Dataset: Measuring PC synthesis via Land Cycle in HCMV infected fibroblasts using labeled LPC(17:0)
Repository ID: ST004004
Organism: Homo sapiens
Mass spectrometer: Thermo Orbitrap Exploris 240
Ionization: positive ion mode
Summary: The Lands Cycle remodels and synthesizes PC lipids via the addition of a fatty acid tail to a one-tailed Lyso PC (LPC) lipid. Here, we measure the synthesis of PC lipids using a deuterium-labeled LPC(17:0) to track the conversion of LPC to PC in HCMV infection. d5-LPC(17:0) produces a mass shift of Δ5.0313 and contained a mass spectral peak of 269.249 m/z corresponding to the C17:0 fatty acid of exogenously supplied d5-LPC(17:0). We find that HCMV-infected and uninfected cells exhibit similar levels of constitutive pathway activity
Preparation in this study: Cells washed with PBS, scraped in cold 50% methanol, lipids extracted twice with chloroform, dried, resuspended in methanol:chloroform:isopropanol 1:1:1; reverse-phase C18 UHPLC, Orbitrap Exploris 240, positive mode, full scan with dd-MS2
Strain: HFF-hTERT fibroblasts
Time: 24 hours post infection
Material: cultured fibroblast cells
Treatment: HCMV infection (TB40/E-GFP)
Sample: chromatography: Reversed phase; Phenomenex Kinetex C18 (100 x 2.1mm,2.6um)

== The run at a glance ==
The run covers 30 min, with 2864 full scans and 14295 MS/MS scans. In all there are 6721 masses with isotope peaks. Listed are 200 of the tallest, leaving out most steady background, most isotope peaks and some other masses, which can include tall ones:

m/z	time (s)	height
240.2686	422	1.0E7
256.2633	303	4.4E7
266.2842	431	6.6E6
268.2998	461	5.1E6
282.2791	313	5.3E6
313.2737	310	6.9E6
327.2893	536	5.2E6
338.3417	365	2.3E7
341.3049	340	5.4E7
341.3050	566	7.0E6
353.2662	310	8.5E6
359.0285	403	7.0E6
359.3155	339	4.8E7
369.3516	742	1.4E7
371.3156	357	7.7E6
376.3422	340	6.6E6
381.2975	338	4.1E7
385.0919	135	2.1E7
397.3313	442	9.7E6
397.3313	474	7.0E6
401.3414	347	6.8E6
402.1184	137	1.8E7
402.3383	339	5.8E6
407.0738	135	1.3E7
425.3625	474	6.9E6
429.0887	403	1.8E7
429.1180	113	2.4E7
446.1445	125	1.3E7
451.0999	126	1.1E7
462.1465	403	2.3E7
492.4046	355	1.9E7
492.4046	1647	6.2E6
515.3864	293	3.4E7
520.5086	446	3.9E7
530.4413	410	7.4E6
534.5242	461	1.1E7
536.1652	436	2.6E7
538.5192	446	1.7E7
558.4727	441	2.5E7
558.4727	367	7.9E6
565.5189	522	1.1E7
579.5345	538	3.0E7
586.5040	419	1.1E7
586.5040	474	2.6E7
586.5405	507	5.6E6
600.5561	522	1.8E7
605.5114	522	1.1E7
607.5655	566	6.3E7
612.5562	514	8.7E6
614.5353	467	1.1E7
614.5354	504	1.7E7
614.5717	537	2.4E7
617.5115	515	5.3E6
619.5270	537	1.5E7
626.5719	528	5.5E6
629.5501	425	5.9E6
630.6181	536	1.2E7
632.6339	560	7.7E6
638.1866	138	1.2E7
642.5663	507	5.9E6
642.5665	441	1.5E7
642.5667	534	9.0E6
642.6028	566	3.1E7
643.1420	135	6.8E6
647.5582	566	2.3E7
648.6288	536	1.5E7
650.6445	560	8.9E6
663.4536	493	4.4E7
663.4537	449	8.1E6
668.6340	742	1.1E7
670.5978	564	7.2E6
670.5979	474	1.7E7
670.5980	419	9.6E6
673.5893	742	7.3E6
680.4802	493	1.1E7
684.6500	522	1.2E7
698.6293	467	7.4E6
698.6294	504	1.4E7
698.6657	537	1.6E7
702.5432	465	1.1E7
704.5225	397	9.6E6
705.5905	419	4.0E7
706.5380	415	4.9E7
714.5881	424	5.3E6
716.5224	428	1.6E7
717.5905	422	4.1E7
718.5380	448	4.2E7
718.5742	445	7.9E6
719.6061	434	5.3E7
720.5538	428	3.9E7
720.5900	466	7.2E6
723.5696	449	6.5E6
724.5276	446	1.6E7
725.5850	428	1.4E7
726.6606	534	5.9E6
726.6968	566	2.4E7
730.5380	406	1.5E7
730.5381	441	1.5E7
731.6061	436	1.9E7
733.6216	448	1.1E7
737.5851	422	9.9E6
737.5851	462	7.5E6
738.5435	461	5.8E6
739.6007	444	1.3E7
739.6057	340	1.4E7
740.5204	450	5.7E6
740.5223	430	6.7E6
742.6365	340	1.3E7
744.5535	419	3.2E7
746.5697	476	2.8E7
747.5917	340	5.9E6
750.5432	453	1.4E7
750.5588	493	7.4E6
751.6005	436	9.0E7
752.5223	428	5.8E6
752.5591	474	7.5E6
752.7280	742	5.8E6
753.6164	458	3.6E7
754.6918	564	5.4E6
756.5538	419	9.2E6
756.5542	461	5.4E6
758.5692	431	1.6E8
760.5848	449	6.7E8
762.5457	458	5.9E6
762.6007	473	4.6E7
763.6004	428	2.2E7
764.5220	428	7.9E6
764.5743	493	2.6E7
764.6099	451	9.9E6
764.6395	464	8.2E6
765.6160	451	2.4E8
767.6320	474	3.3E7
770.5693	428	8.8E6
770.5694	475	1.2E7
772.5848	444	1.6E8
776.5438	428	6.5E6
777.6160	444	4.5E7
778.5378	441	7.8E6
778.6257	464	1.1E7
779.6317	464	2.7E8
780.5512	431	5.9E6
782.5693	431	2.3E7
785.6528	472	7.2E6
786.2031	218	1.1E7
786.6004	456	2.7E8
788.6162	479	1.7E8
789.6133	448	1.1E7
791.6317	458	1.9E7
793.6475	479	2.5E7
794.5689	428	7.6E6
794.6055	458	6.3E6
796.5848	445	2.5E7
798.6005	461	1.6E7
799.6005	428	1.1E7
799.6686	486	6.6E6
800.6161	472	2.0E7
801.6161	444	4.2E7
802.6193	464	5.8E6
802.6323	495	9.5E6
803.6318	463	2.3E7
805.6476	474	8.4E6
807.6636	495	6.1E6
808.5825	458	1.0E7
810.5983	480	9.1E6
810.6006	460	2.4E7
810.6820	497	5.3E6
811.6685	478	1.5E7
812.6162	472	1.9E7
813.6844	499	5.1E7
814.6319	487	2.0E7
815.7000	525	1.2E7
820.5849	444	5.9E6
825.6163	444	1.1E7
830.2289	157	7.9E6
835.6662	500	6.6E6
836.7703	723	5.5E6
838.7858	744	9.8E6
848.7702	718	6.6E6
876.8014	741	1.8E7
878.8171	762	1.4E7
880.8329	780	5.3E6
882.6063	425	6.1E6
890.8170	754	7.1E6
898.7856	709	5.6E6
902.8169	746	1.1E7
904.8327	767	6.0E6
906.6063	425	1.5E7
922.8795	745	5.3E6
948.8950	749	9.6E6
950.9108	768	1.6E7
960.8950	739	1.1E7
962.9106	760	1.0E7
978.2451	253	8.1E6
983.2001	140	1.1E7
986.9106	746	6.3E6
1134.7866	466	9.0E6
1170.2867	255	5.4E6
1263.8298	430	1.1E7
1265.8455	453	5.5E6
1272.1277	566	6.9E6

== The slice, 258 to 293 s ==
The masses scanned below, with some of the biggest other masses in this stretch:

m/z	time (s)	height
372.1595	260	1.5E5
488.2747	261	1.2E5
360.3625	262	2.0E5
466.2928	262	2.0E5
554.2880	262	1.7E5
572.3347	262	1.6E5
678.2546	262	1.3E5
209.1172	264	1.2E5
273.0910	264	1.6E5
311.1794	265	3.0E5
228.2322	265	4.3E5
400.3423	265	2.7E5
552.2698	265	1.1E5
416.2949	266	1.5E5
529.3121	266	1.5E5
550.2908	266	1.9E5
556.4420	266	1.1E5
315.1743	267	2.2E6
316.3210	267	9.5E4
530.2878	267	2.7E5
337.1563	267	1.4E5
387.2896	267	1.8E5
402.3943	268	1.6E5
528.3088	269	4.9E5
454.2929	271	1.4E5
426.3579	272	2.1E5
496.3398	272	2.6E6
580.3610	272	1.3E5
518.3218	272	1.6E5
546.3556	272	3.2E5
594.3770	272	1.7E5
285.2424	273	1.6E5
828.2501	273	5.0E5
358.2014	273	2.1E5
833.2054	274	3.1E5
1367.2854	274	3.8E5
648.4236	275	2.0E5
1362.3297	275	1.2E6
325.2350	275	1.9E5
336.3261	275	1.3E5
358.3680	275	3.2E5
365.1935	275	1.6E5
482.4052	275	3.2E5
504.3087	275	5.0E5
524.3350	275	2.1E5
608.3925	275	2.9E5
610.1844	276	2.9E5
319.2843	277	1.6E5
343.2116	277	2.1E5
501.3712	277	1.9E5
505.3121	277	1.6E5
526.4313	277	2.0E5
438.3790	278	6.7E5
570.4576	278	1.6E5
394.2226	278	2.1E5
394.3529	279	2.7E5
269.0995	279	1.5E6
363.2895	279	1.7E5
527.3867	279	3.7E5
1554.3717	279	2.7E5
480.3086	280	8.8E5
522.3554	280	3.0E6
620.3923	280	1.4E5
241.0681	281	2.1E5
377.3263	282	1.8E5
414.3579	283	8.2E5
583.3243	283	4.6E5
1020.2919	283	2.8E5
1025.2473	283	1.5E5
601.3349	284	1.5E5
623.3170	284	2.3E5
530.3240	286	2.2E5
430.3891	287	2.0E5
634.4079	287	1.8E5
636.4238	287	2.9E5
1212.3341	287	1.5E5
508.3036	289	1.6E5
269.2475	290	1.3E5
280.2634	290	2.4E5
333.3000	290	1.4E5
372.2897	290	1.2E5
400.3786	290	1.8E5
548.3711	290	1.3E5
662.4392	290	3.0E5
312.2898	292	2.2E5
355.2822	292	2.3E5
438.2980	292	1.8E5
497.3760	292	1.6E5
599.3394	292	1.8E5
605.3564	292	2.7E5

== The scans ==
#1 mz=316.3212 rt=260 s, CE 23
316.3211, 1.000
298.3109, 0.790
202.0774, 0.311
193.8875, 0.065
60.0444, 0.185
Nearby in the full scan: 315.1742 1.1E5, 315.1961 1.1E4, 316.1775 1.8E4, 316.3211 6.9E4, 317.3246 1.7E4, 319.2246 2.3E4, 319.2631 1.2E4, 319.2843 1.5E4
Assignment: The ion is C19H42NO2+. Confidence 0.97.
Fragment ions: 316.3211 precursor; 298.3109 C19H40NO+ (H2O lost); 60.0444 C2H6NO+

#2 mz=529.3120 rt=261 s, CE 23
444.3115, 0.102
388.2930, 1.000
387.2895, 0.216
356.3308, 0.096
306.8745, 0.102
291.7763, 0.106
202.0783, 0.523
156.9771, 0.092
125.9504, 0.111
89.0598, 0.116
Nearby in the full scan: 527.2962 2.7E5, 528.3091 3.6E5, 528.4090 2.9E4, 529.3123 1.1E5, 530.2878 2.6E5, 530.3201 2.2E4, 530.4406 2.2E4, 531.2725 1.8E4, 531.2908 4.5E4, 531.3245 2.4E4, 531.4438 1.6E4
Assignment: Ion formula probably C27H47NO7P+. What was isolated is the M+1 isotope of that ion.

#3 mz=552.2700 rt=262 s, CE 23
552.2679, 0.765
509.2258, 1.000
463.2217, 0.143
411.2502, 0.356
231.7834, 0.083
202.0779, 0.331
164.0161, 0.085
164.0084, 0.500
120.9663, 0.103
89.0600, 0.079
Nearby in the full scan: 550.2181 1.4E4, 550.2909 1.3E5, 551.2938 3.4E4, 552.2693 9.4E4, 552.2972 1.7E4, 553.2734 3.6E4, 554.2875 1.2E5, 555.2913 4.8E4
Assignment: Ion formula probably C26H44NNaO8P+.
Fragment ions: 552.2679 precursor; 509.2258 C24H39NaO8P+ (C2H5N lost); 463.2217 C23H37NaO6P+ (C3H7NO2 lost); 411.2502 C24H36NaO4+; 164.0084 C2H8NNaO4P+; 89.0600 C4H9O2+

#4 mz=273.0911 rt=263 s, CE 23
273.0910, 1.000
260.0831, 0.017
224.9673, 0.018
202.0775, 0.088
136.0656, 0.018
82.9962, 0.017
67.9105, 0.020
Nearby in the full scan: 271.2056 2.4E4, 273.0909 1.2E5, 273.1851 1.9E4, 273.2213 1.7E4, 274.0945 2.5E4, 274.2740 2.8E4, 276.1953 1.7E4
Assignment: Ion formula probably C19H13O2+. A better scan would help confirm this. Confidence 0.80.
Fragment ions: 273.0910 precursor; 260.0831 C18H12O2+•; 202.0775 C16H10+•

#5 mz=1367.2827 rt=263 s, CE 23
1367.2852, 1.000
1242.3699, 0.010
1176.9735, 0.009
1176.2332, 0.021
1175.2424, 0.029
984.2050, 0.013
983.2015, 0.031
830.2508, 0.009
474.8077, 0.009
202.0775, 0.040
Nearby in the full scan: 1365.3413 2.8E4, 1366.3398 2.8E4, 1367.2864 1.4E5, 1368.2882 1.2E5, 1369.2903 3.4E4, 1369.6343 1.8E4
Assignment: [M+Na]+ of C70H56O28; a weak lead is O=C1OCCOC(=O)c2ccc(cc2)C(=O)OCCOC(=O)c2ccc(cc2)C(=O)OCCOC(=O)c2ccc(cc2)C(=O)OCCOC(=O)c2ccc(cc2)C(=O)OCCOC(=O)c2ccc(cc2)C(=O)OCCOC(=O)c2ccc(cc2)C(=O)OCCOC(=O)c2ccc1cc2 or something close to it. Another ion of the same compound would help confirm this. Confidence 0.50.
Fragment ions: 1367.2852 precursor; 202.0775 C16H10+•

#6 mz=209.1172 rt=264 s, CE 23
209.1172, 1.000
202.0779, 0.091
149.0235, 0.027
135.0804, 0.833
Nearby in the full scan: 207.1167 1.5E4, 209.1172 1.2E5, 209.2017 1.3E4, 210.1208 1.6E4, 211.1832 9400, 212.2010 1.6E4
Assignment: C12H17O3+; most likely C12H16O3 as [M+H]+. No structure assigned. Confidence 0.80.
Fragment ions: 209.1172 precursor; 135.0804 C9H11O+ (C3H6O2 lost)

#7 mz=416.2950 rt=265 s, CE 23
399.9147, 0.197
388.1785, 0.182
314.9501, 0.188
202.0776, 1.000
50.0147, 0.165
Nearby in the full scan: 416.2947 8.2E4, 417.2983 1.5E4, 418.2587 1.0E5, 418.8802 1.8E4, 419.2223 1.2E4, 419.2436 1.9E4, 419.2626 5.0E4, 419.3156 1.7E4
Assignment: Tentative formulas, best first: C29H38NO+ 0.47.

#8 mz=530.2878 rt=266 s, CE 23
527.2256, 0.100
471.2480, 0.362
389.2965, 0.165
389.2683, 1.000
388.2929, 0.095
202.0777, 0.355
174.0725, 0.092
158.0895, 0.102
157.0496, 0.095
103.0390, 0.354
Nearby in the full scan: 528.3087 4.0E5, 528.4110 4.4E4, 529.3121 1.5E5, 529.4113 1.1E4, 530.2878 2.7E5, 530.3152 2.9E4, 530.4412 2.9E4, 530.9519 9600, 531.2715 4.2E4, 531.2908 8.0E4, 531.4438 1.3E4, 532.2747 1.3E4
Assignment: C26H45NO8P+; most likely C26H44NO8P as [M+H]+. No structure assigned. Confidence 0.87. Likely class: Glycerophospholipids.
Fragment ions: 389.2683 C24H37O4+; 157.0496 C7H9O4+; 103.0390 C4H7O3+

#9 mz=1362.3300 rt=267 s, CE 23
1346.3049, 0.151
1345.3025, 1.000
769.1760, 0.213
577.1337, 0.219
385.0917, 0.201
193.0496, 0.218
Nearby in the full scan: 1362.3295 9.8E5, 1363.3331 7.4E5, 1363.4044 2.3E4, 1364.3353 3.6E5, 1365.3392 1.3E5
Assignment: Elutes with scan 5, and the two masses fit one molecule, C70H56O28, as [M+Na]+ there and [M+NH4]+ here. [M+NH4]+ of C70H56O28; a weak lead is O=C1OCCOC(=O)c2ccc(cc2)C(=O)OCCOC(=O)c2ccc(cc2)C(=O)OCCOC(=O)c2ccc(cc2)C(=O)OCCOC(=O)c2ccc(cc2)C(=O)OCCOC(=O)c2ccc(cc2)C(=O)OCCOC(=O)c2ccc(cc2)C(=O)OCCOC(=O)c2ccc1cc2 or something close to it. Confidence 0.51.
Ranked candidates for C70H56O28 [M+NH4]+: 0.18 O=C1OCCOC(=O)c2ccc(cc2)C(=O)OCCOC(=O)c2ccc(cc2)C(=O)OCCOC(=O)c2ccc(cc2)C(=O)OCCOC(=O)c2ccc(cc2)C(=O)OCCOC(=O)c2ccc(cc2)C(=O)OCCOC(=O)c2ccc(cc2)C(=O)OCCOC(=O)c2ccc1cc2; 0.82 something else
Fragment ions: 1345.3025 C70H57O28+ (NH3 lost); 385.0917 C20H17O8+; 193.0496 C10H9O4+

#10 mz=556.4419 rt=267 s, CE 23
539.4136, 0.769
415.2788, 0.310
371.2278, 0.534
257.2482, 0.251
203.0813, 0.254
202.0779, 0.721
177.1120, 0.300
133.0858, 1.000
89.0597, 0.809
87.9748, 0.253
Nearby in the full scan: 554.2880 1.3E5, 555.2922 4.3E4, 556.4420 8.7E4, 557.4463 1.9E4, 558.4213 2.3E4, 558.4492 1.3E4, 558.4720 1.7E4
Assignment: [M+NH4]+ of C28H58O9; a weak lead is Octaethylene glycol monododecyl ether, CCCCCCCCCCCCOCCOCCOCCOCCOCCOCCOCCOCCO or something close to it. Confidence 0.52. Likely class: Organooxygen compounds.
Ranked candidates for C28H58O9 [M+NH4]+: 0.38 Octaethylene glycol monododecyl ether, CCCCCCCCCCCCOCCOCCOCCOCCOCCOCCOCCOCCO; 0.04 CC(C)CC(C)CC(CC(C)C)OCCOCCOCCOCCOCCOCCOCCOCCO; 0.58 something else
Fragment ions: 539.4136 C28H59O9+ (NH3 lost); 371.2278 C16H35O9+; 257.2482 C16H33O2+; 177.1120 C8H17O4+; 133.0858 C6H13O3+; 89.0597 C4H9O2+

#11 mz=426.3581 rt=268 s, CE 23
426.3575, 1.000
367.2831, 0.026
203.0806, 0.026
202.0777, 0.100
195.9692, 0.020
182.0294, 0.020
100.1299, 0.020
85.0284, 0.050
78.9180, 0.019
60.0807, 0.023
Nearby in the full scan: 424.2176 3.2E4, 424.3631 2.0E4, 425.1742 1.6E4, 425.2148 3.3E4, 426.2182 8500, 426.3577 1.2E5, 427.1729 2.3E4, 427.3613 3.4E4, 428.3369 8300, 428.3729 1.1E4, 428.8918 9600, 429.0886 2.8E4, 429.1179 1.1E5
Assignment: Fragments are those of a acylcarnitine. Mass fits CAR 18:1, C25H47NO4, as [M+H]+.
Fragment ions: 426.3575 precursor; 367.2831 C22H39O4+ (C3H9N lost); 85.0284 C4H5O2+; 60.0807 C3H10N+

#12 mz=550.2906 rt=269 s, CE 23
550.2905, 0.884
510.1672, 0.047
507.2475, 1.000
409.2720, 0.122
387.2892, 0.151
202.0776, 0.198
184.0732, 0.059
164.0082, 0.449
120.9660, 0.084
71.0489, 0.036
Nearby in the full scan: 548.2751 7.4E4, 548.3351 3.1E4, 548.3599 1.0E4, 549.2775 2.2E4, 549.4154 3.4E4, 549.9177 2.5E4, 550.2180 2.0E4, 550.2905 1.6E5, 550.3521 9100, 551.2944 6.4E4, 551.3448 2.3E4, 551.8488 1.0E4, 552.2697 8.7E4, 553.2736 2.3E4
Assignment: The ion is C27H46NNaO7P+. Confidence 0.98. Likely class: Glycerophospholipids.
Fragment ions: 550.2905 precursor; 507.2475 C25H41NaO7P+ (C2H5N lost); 387.2892 C25H39O3+; 164.0082 C2H8NNaO4P+

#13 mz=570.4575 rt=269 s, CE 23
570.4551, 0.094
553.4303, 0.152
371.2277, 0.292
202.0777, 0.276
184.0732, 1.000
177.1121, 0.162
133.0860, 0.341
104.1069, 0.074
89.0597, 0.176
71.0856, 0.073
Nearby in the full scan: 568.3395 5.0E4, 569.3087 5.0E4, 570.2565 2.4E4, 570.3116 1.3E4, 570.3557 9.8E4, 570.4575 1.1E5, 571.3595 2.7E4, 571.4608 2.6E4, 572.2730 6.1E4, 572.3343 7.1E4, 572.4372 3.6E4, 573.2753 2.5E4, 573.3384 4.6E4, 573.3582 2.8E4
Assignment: No annotation. The spectrum may be mixed.

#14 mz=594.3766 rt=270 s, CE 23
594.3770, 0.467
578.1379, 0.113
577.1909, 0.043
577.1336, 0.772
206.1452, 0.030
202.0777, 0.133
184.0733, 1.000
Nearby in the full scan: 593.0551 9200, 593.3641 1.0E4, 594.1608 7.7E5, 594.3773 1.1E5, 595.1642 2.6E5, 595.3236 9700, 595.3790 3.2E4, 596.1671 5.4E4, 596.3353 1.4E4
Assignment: Tentatively the lipid PC 21:1;O (C29H56NO9P, [M+H]+). Confidence 0.63. The spectrum may be mixed.
Fragment ions: 594.3770 precursor; 184.0733 C5H15NO4P+

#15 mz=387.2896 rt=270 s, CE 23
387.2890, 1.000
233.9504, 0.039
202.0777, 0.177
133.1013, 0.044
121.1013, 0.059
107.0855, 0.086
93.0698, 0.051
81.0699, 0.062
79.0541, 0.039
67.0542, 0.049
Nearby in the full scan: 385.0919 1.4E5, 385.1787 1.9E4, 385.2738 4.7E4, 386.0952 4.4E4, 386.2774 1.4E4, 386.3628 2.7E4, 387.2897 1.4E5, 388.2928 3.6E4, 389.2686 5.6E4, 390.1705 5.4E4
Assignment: Comes out with scan 12, whose fragments include this mass, so it may be a piece broken off in the ion source. Going by this scan only: Ion formula probably C25H39O3+. A better scan would help confirm this. Confidence 0.89.
Fragment ions: 387.2890 precursor; 133.1013 C10H13+; 121.1013 C9H13+; 107.0855 C8H11+; 93.0698 C7H9+; 81.0699 C6H9+; 79.0541 C6H7+; 67.0542 C5H7+

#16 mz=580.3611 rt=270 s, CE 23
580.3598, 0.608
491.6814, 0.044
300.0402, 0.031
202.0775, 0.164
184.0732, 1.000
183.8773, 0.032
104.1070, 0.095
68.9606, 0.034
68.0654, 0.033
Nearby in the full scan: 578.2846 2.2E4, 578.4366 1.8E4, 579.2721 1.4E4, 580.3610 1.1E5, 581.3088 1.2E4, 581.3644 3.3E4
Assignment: Ion formula probably C28H55NO9P+. Confidence 0.81. Likely class: Glycerophospholipids.
Fragment ions: 580.3598 precursor; 184.0732 C5H15NO4P+; 104.1070 C5H14NO+

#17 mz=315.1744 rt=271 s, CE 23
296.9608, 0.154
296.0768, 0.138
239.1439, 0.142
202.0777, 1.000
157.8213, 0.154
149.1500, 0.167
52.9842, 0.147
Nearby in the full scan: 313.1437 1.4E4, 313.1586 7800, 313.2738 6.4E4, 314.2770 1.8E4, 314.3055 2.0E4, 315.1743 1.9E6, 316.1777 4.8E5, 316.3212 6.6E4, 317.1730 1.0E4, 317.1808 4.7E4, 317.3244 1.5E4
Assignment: Tentative formulas, best first: C23H23O+ 0.25.

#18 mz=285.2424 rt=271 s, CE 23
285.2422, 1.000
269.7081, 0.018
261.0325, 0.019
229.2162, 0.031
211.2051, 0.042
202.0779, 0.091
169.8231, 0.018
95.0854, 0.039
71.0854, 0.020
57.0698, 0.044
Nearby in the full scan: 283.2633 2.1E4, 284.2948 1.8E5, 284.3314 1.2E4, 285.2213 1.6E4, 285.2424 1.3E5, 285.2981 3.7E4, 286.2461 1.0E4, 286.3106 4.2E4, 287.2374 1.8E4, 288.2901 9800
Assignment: The ion is C17H33O3+.

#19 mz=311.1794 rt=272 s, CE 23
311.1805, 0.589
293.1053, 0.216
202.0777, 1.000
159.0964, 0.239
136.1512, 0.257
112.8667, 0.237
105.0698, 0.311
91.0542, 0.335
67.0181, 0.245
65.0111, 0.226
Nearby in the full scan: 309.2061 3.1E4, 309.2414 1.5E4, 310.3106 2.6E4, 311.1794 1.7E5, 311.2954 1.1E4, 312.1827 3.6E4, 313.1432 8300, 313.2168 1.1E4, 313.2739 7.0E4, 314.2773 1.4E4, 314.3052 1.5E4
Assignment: Tentative formulas, best first: C24H23+ 0.60. Under C24H23+: fragment formulas: 105.0698 C8H9+, 91.0542 C7H7+.

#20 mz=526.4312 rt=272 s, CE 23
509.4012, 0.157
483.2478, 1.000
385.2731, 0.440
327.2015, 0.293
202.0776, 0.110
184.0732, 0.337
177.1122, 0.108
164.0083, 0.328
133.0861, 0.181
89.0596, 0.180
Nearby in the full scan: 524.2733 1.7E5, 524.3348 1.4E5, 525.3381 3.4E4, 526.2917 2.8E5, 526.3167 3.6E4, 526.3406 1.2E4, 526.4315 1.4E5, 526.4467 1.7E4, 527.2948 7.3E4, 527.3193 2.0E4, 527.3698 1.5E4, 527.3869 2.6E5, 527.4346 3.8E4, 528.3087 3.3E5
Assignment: No confident match or formula. The spectrum may be mixed.

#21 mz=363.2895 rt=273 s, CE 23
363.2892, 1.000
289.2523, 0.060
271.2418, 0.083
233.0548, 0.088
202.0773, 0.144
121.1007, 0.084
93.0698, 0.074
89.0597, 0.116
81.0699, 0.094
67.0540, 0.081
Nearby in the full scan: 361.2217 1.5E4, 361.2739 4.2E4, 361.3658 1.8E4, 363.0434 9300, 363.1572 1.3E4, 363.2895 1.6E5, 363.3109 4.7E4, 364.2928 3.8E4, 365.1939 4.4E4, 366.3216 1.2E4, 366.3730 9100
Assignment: Ion formula probably C23H39O3+. A better scan would help confirm this. Confidence 0.82.
Ranked candidates for C23H38O3 [M+H]+: 0.11 CC1(C2CCC3C4CCC5CC(O)CCC5(C)C4CCC32C)OCCO1; 0.89 something else
Fragment ions: 363.2892 precursor; 289.2523 C20H33O+ (C3H6O2 lost); 271.2418 C20H31+ (C3H8O3 lost); 121.1007 C9H13+; 93.0698 C7H9+; 81.0699 C6H9+; 67.0540 C5H7+

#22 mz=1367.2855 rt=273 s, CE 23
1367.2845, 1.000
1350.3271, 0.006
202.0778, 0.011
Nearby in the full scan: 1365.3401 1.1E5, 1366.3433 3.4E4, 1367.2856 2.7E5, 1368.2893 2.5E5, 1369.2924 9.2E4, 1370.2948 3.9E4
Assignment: [M+Na]+ of C70H56O28; a weak lead is O=C1OCCOC(=O)c2ccc(cc2)C(=O)OCCOC(=O)c2ccc(cc2)C(=O)OCCOC(=O)c2ccc(cc2)C(=O)OCCOC(=O)c2ccc(cc2)C(=O)OCCOC(=O)c2ccc(cc2)C(=O)OCCOC(=O)c2ccc(cc2)C(=O)OCCOC(=O)c2ccc1cc2 or something close to it. Another ion of the same compound would help confirm this. Confidence 0.51.
Fragment ions: 1367.2845 precursor; 202.0778 C16H10+•

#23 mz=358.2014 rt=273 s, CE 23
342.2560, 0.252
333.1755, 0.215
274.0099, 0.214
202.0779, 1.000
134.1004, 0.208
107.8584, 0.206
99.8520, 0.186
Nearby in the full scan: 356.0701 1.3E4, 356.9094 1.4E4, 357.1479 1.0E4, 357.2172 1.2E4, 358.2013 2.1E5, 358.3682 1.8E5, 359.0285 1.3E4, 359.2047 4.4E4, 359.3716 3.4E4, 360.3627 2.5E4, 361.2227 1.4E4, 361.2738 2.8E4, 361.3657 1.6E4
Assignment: Ion formula probably C21H28NO4+. A better scan would help confirm this.

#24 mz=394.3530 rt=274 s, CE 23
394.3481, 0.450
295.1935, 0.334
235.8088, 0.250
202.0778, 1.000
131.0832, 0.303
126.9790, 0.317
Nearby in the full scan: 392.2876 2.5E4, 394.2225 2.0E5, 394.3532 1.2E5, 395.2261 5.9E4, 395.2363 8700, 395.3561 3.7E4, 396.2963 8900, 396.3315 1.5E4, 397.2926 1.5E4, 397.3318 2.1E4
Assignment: Ion formula probably C21H48NO5+. Another ion of the same compound would help confirm this. The spectrum may be mixed.

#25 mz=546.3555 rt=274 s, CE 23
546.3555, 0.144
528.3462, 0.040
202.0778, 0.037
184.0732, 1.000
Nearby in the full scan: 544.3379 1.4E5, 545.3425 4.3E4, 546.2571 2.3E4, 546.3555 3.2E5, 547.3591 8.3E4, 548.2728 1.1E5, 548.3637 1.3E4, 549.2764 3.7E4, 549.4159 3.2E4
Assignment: C28H53NO7P+; most likely C28H52NO7P as [M+H]+. No structure assigned. Confidence 0.81. Likely class: Glycerophospholipids.
Fragment ions: 546.3555 precursor; 184.0732 C5H15NO4P+

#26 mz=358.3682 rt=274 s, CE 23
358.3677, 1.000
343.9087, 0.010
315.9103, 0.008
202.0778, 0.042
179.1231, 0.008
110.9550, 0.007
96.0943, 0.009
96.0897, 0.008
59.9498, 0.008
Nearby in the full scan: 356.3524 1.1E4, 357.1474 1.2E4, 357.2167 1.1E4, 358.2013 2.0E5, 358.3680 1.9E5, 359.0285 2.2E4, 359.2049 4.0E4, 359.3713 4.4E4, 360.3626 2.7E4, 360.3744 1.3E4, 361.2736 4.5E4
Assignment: Ion formula probably C22H48NO2+. A better scan would help confirm this. The spectrum may be mixed.

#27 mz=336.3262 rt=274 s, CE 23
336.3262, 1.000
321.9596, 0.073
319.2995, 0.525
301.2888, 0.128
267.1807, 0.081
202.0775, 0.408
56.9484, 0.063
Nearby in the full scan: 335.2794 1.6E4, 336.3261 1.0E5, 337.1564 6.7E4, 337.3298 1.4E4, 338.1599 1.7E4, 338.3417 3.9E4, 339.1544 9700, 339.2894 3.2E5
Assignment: Ion formula probably C22H42NO+. Confidence 0.52.
Fragment ions: 336.3262 precursor; 319.2995 C22H39O+ (NH3 lost); 301.2888 C22H37+ (H2O + NH3 lost)

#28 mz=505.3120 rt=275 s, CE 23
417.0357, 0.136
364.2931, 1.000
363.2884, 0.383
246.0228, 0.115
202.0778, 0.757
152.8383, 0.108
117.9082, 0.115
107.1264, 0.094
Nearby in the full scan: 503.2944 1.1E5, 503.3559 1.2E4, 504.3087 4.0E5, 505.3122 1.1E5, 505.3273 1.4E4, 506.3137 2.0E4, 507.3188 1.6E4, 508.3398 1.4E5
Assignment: Ion formula probably C25H47NO7P+. What was isolated is the M+1 isotope of that ion.

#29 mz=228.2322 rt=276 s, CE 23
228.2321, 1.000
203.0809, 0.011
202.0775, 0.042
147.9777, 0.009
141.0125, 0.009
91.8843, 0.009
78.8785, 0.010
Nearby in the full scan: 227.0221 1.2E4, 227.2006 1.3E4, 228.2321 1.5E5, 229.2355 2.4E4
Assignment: Ion formula probably C14H30NO+. A better scan would help confirm this.

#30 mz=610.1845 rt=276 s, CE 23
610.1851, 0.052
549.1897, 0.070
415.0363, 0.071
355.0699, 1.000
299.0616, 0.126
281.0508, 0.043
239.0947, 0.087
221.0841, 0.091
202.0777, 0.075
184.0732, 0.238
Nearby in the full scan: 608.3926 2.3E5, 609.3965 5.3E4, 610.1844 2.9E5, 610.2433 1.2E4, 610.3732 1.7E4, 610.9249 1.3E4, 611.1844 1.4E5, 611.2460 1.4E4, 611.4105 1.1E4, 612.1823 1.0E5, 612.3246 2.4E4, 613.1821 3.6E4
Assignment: Reads as siloxane background ion. Confidence 0.95.

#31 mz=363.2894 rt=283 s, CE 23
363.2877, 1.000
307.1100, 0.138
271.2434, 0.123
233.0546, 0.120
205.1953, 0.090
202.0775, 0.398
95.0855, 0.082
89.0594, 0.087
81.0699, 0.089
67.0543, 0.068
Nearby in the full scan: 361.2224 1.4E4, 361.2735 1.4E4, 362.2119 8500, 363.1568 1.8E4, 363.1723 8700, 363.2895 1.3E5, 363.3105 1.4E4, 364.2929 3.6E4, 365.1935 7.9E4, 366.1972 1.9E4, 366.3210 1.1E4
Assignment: Ion formula probably C23H39O3+. A better scan would help confirm this.

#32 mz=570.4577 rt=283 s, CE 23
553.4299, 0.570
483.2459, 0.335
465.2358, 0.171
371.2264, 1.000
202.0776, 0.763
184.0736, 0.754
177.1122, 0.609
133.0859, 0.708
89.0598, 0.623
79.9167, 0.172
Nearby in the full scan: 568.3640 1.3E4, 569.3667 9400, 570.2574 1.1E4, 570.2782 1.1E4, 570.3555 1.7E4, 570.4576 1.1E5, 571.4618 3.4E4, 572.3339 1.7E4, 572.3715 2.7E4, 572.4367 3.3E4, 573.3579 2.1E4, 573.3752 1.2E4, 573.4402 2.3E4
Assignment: Mass differences fit NH3 to 553.4299.

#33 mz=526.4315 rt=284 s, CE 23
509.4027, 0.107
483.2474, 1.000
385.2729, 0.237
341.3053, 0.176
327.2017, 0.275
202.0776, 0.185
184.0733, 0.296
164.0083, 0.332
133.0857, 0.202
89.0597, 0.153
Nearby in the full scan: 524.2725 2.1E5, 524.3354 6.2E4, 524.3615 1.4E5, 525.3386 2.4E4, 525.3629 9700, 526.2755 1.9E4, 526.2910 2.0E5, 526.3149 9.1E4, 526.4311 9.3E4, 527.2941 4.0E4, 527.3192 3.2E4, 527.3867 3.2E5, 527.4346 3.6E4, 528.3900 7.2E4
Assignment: C27H60NO8+; most likely C27H56O8 as [M+NH4]+. No structure assigned. The spectrum may be mixed.

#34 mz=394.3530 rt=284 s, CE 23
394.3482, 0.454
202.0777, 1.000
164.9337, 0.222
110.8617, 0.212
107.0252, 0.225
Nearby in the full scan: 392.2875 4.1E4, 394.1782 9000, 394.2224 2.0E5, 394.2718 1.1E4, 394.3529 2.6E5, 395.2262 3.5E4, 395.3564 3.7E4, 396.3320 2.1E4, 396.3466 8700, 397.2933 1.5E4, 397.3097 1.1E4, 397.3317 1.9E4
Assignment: The ion is C21H48NO5+. Another ion of the same compound would help confirm this.

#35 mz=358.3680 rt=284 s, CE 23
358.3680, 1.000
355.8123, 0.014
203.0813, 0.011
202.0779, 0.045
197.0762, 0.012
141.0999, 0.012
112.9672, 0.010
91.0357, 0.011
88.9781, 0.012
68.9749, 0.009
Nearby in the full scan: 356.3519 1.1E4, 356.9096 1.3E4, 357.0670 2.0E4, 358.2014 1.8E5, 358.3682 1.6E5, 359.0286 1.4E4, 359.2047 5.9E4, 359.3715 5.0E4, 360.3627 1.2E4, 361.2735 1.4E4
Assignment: Ion formula probably C22H48NO2+. A better scan would help confirm this. The spectrum may be mixed.

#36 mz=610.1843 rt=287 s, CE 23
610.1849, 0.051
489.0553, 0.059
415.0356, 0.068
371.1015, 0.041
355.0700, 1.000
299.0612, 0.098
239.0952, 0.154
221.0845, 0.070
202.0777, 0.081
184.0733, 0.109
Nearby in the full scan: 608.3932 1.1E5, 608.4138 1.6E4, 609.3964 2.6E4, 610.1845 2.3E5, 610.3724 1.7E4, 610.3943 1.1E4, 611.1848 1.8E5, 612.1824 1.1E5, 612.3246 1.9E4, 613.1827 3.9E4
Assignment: Reads as siloxane background ion. Confidence 0.95.

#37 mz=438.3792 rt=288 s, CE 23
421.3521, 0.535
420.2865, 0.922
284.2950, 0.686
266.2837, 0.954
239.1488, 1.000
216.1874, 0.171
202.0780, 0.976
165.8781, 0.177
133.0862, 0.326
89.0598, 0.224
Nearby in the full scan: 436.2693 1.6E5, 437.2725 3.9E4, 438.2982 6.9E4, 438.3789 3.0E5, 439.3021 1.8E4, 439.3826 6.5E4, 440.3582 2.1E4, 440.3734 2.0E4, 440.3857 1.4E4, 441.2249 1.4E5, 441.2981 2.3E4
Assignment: Ion formula probably C23H52NO6+. A better scan would help confirm this.

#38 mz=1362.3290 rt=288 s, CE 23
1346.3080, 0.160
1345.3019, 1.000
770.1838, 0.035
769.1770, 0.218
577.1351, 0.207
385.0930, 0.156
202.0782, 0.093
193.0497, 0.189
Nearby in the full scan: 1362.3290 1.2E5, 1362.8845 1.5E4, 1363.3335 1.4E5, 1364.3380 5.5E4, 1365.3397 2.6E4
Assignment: This mass peaks at the same time as that of scan 5, and the two masses fit one molecule, C70H56O28, as [M+Na]+ there and [M+NH4]+ here. [M+NH4]+ of C70H56O28; a weak lead is O=C1OCCOC(=O)c2ccc(cc2)C(=O)OCCOC(=O)c2ccc(cc2)C(=O)OCCOC(=O)c2ccc(cc2)C(=O)OCCOC(=O)c2ccc(cc2)C(=O)OCCOC(=O)c2ccc(cc2)C(=O)OCCOC(=O)c2ccc(cc2)C(=O)OCCOC(=O)c2ccc1cc2 or something close to it. Confidence 0.51.
Ranked candidates for C70H56O28 [M+NH4]+: 0.18 O=C1OCCOC(=O)c2ccc(cc2)C(=O)OCCOC(=O)c2ccc(cc2)C(=O)OCCOC(=O)c2ccc(cc2)C(=O)OCCOC(=O)c2ccc(cc2)C(=O)OCCOC(=O)c2ccc(cc2)C(=O)OCCOC(=O)c2ccc(cc2)C(=O)OCCOC(=O)c2ccc1cc2; 0.82 something else
Fragment ions: 1345.3019 C70H57O28+ (NH3 lost); 193.0497 C10H9O4+

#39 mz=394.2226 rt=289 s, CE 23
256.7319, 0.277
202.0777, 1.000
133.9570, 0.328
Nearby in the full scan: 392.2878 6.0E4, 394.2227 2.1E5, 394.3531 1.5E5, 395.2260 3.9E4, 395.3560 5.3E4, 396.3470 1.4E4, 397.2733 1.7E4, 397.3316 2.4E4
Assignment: Ion formula probably C21H32NO6+. A better scan would help confirm this. Confidence 0.82.
Ranked candidates for C21H28O6 [M+NH4]+: 0.10 Bisphenol A bis(2,3-dihydroxypropyl) ether, CC(C)(c1ccc(OCC(O)CO)cc1)c1ccc(OCC(O)CO)cc1; 0.90 something else
Fragment ions: 202.0777 C16H10+•

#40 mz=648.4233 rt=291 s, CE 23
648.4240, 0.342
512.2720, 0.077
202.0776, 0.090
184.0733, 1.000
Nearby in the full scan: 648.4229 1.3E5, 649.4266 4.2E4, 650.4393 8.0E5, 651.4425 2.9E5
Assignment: C33H63NO9P+; most likely C33H64NO10P as [M+H-H2O]+. No structure assigned. A better scan would help confirm this. Confidence 0.76.
Fragment ions: 648.4240 precursor; 184.0733 C5H15NO4P+

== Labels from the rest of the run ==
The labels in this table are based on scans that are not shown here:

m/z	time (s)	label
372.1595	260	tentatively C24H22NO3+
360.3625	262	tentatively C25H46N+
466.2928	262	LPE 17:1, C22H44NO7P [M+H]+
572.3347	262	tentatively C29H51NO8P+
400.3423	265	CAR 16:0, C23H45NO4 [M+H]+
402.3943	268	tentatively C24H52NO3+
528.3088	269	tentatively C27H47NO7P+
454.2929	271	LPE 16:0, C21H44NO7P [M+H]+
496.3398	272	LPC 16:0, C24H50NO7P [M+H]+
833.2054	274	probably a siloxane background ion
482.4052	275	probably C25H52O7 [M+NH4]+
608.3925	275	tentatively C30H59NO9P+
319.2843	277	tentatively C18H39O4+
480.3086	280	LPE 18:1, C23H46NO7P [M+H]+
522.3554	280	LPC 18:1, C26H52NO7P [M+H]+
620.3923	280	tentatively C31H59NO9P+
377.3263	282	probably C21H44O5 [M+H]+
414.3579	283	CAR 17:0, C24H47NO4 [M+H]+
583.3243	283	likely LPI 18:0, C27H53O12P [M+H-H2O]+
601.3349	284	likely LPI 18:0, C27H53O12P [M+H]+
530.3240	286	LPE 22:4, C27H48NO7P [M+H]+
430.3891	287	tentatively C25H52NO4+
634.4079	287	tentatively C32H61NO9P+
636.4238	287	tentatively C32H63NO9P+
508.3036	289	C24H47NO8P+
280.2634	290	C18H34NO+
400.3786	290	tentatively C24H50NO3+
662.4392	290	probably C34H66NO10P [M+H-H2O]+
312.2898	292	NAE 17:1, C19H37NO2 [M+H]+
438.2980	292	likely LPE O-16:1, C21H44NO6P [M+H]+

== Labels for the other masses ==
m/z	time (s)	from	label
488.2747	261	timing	probably [M+Na]+ of the molecule that gives 466.2928 (LPE 17:1)
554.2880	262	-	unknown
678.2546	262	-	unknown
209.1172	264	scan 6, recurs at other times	probably C12H16O3 [M+H]+ (perhaps background, or a peak's tail)
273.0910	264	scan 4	tentatively C19H13O2+
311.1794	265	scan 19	unknown
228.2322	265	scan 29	tentatively C14H30NO+
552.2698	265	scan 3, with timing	probably [M+Na]+ of the molecule that gives 530.2878 (C26H44NO8P)
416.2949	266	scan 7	unknown
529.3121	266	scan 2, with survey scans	probably an isotope peak of 528.3088
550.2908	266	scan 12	C27H46NNaO7P+
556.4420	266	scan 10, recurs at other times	tentatively Octaethylene glycol monododecyl ether or an isomer, C28H58O9 [M+NH4]+, usually a lab contaminant (perhaps background, or a peak's tail)
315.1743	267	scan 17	unknown
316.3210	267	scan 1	C19H42NO2+
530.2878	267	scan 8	probably C26H44NO8P [M+H]+
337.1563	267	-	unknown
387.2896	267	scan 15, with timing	C25H39O3+, probably an in-source fragment of the molecule that gives 550.2908 (C27H46NNaO7P+)
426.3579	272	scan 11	CAR 18:1, C25H47NO4 [M+H]+
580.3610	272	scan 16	tentatively C28H55NO9P+
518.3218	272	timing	probably [M+Na]+ of the molecule that gives 496.3398 (LPC 16:0)
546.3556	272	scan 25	probably C28H52NO7P [M+H]+
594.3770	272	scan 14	tentatively PC 21:1;O, C29H56NO9P [M+H]+ (the spectrum may be mixed)
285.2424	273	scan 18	probably C17H33O3+
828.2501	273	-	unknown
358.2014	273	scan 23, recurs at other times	tentatively C21H28NO4+ (perhaps background, or a peak's tail)
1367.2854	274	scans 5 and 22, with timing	probably [M+Na]+ of the molecule that gives 1362.3297 (C70H56O28)
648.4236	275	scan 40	probably C33H64NO10P [M+H-H2O]+
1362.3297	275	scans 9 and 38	tentatively O=C1OCCOC(=O)c2ccc(cc2)C(=O)OCCOC(=O)c2ccc(cc2)C(=O)OCCOC(=O)c2ccc(cc2)C(=O)OCCOC(=O)c2ccc(cc2)C(=O)OCCOC(=O)c2ccc(cc2)C(=O)OCCOC(=O)c2ccc(cc2)C(=O)OCCOC(=O)c2ccc1cc2 or an isomer, C70H56O28 [M+NH4]+
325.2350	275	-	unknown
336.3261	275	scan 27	tentatively C22H42NO+
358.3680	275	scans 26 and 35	tentatively C22H48NO2+ (the spectrum may be mixed)
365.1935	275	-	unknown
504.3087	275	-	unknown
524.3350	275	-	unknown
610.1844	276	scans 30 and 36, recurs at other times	probably a siloxane background ion (perhaps background, or a peak's tail)
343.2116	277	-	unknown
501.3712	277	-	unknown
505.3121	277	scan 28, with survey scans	probably an isotope peak of 504.3087
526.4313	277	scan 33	probably C27H56O8 [M+NH4]+ (the spectrum may be mixed)
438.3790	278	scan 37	tentatively C23H52NO6+
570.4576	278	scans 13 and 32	unknown
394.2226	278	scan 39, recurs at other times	tentatively C21H32NO6+ (perhaps background, or a peak's tail)
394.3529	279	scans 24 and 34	tentatively C21H48NO5+ (the spectrum may be mixed)
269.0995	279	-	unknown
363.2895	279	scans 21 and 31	tentatively C23H39O3+
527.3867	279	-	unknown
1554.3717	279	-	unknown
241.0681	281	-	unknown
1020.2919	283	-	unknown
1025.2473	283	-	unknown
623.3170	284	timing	probably [M+Na]+ of the molecule that gives 601.3349 (likely LPI 18:0)
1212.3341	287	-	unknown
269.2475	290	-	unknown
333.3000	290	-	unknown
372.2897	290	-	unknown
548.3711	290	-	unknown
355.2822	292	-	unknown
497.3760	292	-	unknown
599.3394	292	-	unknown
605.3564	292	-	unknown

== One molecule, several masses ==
- At 262 s, 2 masses probably come from one molecule, LPE 17:1 (C22H44NO7P): 466.2928 [M+H]+ and 488.2747 [M+Na]+.
- At 267 s, 2 masses probably come from one molecule, C26H44NO8P: 530.2878 [M+H]+ and 552.2698 [M+Na]+.
- At 272 s, 2 masses probably come from one molecule, LPC 16:0 (C24H50NO7P): 496.3398 [M+H]+ and 518.3218 [M+Na]+.
- At 275 s, 2 masses probably come from one molecule, tentatively O=C1OCCOC(=O)c2ccc(cc2)C(=O)OCCOC(=O)c2ccc(cc2)C(=O)OCCOC(=O)c2ccc(cc2)C(=O)OCCOC(=O)c2ccc(cc2)C(=O)OCCOC(=O)c2ccc(cc2)C(=O)OCCOC(=O)c2ccc(cc2)C(=O)OCCOC(=O)c2ccc1cc2 or an isomer (C70H56O28): 1362.3297 [M+NH4]+ and 1367.2854 [M+Na]+.
- At 284 s, 2 masses probably come from one molecule, likely LPI 18:0 (C27H53O12P): 601.3349 [M+H]+ and 623.3170 [M+Na]+.